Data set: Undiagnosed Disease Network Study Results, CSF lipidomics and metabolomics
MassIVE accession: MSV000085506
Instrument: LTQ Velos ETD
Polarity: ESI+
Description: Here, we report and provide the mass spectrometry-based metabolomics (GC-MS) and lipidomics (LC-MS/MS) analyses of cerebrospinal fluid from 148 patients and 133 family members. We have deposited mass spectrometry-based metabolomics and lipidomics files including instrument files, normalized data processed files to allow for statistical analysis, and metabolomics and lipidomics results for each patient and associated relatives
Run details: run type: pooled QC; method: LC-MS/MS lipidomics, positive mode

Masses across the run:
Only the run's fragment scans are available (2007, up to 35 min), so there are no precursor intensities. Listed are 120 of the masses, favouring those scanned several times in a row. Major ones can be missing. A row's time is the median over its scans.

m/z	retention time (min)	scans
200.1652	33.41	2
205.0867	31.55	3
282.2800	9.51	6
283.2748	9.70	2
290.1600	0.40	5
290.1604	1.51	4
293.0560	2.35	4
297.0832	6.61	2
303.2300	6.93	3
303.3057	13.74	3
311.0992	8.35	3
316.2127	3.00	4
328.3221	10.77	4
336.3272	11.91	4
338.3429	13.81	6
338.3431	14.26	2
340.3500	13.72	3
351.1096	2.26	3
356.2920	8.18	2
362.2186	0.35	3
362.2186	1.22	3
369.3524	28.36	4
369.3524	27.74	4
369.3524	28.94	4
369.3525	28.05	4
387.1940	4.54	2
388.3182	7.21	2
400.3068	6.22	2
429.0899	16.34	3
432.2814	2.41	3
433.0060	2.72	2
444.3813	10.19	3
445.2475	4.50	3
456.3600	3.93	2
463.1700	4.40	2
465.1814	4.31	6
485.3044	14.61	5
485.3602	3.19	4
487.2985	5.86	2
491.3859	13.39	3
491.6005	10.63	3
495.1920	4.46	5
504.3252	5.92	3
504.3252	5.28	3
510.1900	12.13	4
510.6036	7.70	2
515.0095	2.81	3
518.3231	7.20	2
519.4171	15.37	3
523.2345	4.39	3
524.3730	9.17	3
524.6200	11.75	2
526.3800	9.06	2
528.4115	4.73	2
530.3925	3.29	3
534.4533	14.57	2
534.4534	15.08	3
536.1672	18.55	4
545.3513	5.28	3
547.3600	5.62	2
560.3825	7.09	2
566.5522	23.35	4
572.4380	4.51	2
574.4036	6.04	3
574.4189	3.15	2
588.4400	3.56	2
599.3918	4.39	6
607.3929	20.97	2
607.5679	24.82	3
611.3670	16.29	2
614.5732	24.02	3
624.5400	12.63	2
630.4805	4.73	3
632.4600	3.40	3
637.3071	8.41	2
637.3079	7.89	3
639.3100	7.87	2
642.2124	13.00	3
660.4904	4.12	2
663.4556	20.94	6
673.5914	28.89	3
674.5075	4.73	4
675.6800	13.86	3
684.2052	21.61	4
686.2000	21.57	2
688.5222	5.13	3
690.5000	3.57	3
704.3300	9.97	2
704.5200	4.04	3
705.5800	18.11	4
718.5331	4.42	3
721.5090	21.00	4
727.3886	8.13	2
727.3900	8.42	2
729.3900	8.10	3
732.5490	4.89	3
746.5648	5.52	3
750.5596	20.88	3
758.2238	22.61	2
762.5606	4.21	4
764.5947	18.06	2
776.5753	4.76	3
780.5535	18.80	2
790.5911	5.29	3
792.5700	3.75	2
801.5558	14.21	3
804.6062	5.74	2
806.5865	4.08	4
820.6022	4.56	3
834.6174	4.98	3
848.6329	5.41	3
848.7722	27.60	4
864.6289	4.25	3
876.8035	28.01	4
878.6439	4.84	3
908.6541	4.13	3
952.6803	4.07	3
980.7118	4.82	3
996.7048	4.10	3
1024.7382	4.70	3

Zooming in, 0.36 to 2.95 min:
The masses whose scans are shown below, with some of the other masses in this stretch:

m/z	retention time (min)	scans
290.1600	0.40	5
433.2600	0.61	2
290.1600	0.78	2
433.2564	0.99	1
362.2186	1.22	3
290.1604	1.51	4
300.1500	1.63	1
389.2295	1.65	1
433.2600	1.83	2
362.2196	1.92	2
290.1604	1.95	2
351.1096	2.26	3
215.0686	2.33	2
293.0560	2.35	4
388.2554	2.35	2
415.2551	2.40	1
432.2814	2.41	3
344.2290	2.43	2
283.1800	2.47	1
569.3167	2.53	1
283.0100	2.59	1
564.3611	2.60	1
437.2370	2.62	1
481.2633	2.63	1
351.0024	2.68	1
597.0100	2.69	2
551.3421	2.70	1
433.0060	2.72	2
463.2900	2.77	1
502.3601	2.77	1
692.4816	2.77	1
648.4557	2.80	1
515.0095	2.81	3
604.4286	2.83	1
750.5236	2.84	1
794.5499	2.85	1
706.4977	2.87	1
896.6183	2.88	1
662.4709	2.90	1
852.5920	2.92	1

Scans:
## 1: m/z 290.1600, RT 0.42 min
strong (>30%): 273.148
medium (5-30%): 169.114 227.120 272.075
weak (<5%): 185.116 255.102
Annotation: The ion is C13H24NO6+. This scan alone may not settle the call. Much of the strong signal is not assigned to this ion.

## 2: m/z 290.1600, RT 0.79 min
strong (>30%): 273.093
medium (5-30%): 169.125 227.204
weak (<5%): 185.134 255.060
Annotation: The ion is C13H24NO6+. This scan alone may not settle the call. Much of the strong signal is not assigned to this ion.

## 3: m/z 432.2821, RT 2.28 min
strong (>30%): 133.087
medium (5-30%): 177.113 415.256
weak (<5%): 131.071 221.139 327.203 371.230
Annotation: Nonaethylene glycol, OCCOCCOCCOCCOCCOCCOCCOCCOCCO; C18H38O10, [M+NH4]+. No standard was run. (p = 0.92). Class: Organooxygen compounds.
Peak formulas, by exact mass: 415.256 = C18H39O10+ | 177.113 = C8H17O4+ (*CCOCCOCCOCCO) | 133.087 = C6H13O3+ (*CCOCCOCCO)
Structure candidates for C18H38O10 [M+NH4]+, most likely first: Nonaethylene glycol, OCCOCCOCCOCCOCCOCCOCCOCCOCCO 0.92 | none of these 0.08

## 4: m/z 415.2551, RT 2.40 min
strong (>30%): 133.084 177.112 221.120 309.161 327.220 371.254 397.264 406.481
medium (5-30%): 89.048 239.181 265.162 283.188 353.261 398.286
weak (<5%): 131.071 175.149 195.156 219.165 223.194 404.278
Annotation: Comes out with scan 3, and the two masses fit one molecule, C18H38O10, as [M+NH4]+ there and [M+H]+ here. The ion is then C18H39O10+.

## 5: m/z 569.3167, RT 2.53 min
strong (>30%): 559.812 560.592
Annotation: The ion is C24H50NaO13+. Another ion of the same compound would help confirm this.

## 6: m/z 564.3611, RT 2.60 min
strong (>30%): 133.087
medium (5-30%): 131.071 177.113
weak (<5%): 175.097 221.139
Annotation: dodecaethylene glycol, OCCOCCOCCOCCOCCOCCOCCOCCOCCOCCOCCOCCO; C24H50O13, [M+NH4]+. No standard was run. (p = 0.92). Class: Organooxygen compounds.
Peak formulas, by exact mass: 177.113 = C8H17O4+ (*CCOCCOCCOCCO) | 133.087 = C6H13O3+ (*CCOCCOCCO) | 131.071 = C6H11O3+
Structure candidates for C24H50O13 [M+NH4]+, most likely first: dodecaethylene glycol, OCCOCCOCCOCCOCCOCCOCCOCCOCCOCCOCCOCCO 0.92 | none of these 0.08

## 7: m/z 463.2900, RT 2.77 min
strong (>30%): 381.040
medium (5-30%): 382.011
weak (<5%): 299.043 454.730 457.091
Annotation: Tentative composition C21H44NaO9+. Another ion of the same compound would help confirm this.

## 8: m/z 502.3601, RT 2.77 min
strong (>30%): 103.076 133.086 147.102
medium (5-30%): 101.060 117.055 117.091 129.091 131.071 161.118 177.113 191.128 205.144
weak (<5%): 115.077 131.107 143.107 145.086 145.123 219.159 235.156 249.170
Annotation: [M+NH4]+ of C23H48O10; best candidate, uncertain: CCCCOCCOCCOCCOCCOCCOCCOCCOCCOCCOC. (p = 0.51). Class: Organooxygen compounds.
Peak formulas, by exact mass: 205.144 = C10H21O4+ | 191.128 = C9H19O4+ | 177.113 = C8H17O4+ | 161.118 = C8H17O3+ | 147.102 = C7H15O3+ | 145.086 = C7H13O3+ | 133.086 = C6H13O3+ | 131.071 = C6H11O3+ | 129.091 = C7H13O2+ | 117.091 = C6H13O2+ | 117.055 = C5H9O3+ | 103.076 = C5H11O2+ | 101.060 = C5H9O2+
Structure candidates for C23H48O10 [M+NH4]+, most likely first: CCCCOCCOCCOCCOCCOCCOCCOCCOCCOCCOC 0.51 | none of these 0.49

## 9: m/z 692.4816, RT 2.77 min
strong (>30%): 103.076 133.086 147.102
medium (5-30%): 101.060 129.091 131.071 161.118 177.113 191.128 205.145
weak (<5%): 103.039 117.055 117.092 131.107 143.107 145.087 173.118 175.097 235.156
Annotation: C32H70NO14+; most likely C32H66O14 as [M+NH4]+. No structure assigned. (p = 0.76). Class: Organooxygen compounds.
Peak formulas, by exact mass: 205.145 = C10H21O4+ | 191.128 = C9H19O4+ | 177.113 = C8H17O4+ | 161.118 = C8H17O3+ | 147.102 = C7H15O3+ | 133.086 = C6H13O3+ | 131.071 = C6H11O3+ | 129.091 = C7H13O2+ | 117.092 = C6H13O2+ | 103.076 = C5H11O2+ | 101.060 = C5H9O2+

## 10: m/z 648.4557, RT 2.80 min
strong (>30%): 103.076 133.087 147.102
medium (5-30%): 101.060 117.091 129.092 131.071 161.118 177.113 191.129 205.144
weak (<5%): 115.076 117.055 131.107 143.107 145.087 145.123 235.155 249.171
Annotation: C30H66NO13+; most likely C30H62O13 as [M+NH4]+. No structure assigned. (p = 0.82). Class: Organooxygen compounds.
Peak formulas, by exact mass: 205.144 = C10H21O4+ | 191.129 = C9H19O4+ | 177.113 = C8H17O4+ | 161.118 = C8H17O3+ | 147.102 = C7H15O3+ | 133.087 = C6H13O3+ | 131.071 = C6H11O3+ | 129.092 = C7H13O2+ | 117.091 = C6H13O2+ | 103.076 = C5H11O2+ | 101.060 = C5H9O2+

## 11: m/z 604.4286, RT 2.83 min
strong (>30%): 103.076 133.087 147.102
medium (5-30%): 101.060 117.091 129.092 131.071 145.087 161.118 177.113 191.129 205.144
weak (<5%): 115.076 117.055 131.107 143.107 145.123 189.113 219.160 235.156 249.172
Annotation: C28H62NO12+; most likely C28H58O12 as [M+NH4]+. No structure assigned. (p = 0.89). Class: Organooxygen compounds.
Peak formulas, by exact mass: 205.144 = C10H21O4+ | 191.129 = C9H19O4+ | 177.113 = C8H17O4+ | 161.118 = C8H17O3+ | 147.102 = C7H15O3+ | 145.123 = C8H17O2+ | 145.087 = C7H13O3+ | 143.107 = C8H15O2+ | 133.087 = C6H13O3+ | 131.107 = C7H15O2+ | 131.071 = C6H11O3+ | 129.092 = C7H13O2+ | 117.091 = C6H13O2+ | 115.076 = C6H11O2+ | 103.076 = C5H11O2+ | 101.060 = C5H9O2+

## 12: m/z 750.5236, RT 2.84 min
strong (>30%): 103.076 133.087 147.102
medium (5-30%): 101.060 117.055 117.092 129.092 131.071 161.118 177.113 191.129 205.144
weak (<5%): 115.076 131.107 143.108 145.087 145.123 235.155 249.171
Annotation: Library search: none. Formula: undetermined. Low-mass fragments fit 161.118 C8H17O3+, 147.102 C7H15O3+, 133.087 C6H13O3+, 131.071 C6H11O3+, 129.092 C7H13O2+, 117.092 C6H13O2+, 117.055 C5H9O3+, 103.076 C5H11O2+, 101.060 C5H9O2+. Commonly read as 133.087 (polyethylene glycol unit), though other structures fit.

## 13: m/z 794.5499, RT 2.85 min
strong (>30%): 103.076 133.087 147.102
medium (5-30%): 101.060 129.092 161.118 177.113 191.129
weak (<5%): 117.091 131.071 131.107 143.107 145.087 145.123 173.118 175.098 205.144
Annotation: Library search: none. Formula: undetermined. Low-mass fragments fit 161.118 C8H17O3+, 147.102 C7H15O3+, 133.087 C6H13O3+, 129.092 C7H13O2+, 103.076 C5H11O2+, 101.060 C5H9O2+. Commonly read as 133.087 (polyethylene glycol unit), though other structures fit.

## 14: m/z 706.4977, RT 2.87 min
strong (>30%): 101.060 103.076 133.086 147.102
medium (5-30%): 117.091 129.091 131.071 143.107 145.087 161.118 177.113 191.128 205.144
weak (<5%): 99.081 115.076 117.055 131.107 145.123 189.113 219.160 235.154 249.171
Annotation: Tentative composition C33H72NO14+. (p = 0.69).
Peak formulas, by exact mass: 205.144 = C10H21O4+ | 191.128 = C9H19O4+ | 177.113 = C8H17O4+ | 161.118 = C8H17O3+ | 147.102 = C7H15O3+ | 145.123 = C8H17O2+ | 145.087 = C7H13O3+ | 143.107 = C8H15O2+ | 133.086 = C6H13O3+ | 131.107 = C7H15O2+ | 131.071 = C6H11O3+ | 129.091 = C7H13O2+ | 117.091 = C6H13O2+ | 117.055 = C5H9O3+ | 115.076 = C6H11O2+ | 103.076 = C5H11O2+ | 101.060 = C5H9O2+

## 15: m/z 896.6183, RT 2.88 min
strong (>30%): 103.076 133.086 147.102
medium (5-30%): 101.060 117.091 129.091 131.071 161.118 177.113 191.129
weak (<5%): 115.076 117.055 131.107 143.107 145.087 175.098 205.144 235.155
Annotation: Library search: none. Formula: undetermined. Low-mass fragments fit 161.118 C8H17O3+, 147.102 C7H15O3+, 133.086 C6H13O3+, 131.071 C6H11O3+, 129.091 C7H13O2+, 117.091 C6H13O2+, 103.076 C5H11O2+, 101.060 C5H9O2+. Commonly read as 133.086 (polyethylene glycol unit), though other structures fit.

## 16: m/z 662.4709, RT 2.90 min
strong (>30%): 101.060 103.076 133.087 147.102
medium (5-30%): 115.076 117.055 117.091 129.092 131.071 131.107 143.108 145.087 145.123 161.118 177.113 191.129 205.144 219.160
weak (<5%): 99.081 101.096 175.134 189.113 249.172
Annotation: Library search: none. Formula: undetermined. Low-mass fragments fit 161.118 C8H17O3+, 147.102 C7H15O3+, 145.123 C8H17O2+, 145.087 C7H13O3+, 143.108 C8H15O2+, 133.087 C6H13O3+, 131.107 C7H15O2+, 131.071 C6H11O3+, 129.092 C7H13O2+, 117.091 C6H13O2+, 117.055 C5H9O3+, 115.076 C6H11O2+, 103.076 C5H11O2+, 101.060 C5H9O2+. Commonly read as 133.087 (polyethylene glycol unit), though other structures fit.

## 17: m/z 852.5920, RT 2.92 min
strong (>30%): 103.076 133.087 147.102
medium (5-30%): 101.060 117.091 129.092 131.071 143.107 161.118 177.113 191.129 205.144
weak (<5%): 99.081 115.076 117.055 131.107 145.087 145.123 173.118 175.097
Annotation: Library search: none. Formula: undetermined. Low-mass fragments fit 161.118 C8H17O3+, 147.102 C7H15O3+, 143.107 C8H15O2+, 133.087 C6H13O3+, 131.071 C6H11O3+, 129.092 C7H13O2+, 117.091 C6H13O2+, 103.076 C5H11O2+, 101.060 C5H9O2+. Commonly read as 133.087 (polyethylene glycol unit), though other structures fit.

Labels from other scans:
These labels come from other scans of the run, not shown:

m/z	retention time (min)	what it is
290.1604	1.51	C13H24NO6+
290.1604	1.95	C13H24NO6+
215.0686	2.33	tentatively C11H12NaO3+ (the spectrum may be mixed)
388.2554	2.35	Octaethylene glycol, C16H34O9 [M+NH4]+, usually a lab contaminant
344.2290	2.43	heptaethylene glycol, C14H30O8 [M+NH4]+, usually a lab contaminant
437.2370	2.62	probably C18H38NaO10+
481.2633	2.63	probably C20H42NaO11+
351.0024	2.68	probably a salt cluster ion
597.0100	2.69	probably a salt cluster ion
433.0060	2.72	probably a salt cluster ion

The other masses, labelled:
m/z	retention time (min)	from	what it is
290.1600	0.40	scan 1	probably C13H24NO6+ (the spectrum may be mixed)
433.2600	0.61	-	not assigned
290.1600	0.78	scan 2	probably C13H24NO6+ (the spectrum may be mixed)
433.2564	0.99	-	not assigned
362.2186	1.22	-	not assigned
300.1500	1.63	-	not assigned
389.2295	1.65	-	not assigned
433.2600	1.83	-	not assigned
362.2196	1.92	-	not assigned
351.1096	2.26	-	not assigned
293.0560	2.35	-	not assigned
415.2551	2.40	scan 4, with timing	probably [M+H]+ of the molecule that gives 432.2814 (Nonaethylene glycol), usually a lab contaminant
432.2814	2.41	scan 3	Nonaethylene glycol, C18H38O10 [M+NH4]+, usually a lab contaminant
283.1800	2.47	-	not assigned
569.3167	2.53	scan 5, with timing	probably [M+Na]+ of the molecule that gives 564.3611 (dodecaethylene glycol), usually a lab contaminant
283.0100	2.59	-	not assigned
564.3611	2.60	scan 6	dodecaethylene glycol, C24H50O13 [M+NH4]+, usually a lab contaminant
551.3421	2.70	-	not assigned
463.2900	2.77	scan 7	tentatively C21H44NaO9+
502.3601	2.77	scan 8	tentatively CCCCOCCOCCOCCOCCOCCOCCOCCOCCOCCOC, C23H48O10 [M+NH4]+, usually a lab contaminant
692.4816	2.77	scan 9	probably C32H66O14 [M+NH4]+, in a PEG-type series, so probably a contaminant
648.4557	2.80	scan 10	probably C30H62O13 [M+NH4]+, in a PEG-type series, so probably a contaminant
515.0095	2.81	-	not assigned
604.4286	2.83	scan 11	probably C28H58O12 [M+NH4]+, in a PEG-type series, so probably a contaminant
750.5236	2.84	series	probably a PEG-type polymer or detergent, in a series with steps of C2H4O
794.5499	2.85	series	probably a PEG-type polymer or detergent, in a series with steps of C2H4O
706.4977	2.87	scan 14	tentatively C33H72NO14+, in a PEG-type series, so probably a contaminant
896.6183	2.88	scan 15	not assigned
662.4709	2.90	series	probably a PEG-type polymer or detergent, in a series with steps of C2H4O
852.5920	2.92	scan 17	not assigned

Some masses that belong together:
- At 2.41 min, 2 masses probably come from one molecule, Nonaethylene glycol (C18H38O10), usually a lab contaminant: 432.2814 [M+NH4]+ and 415.2551 [M+H]+.
- At 2.60 min, 2 masses probably come from one molecule, dodecaethylene glycol (C24H50O13), usually a lab contaminant: 564.3611 [M+NH4]+ and 569.3167 [M+Na]+.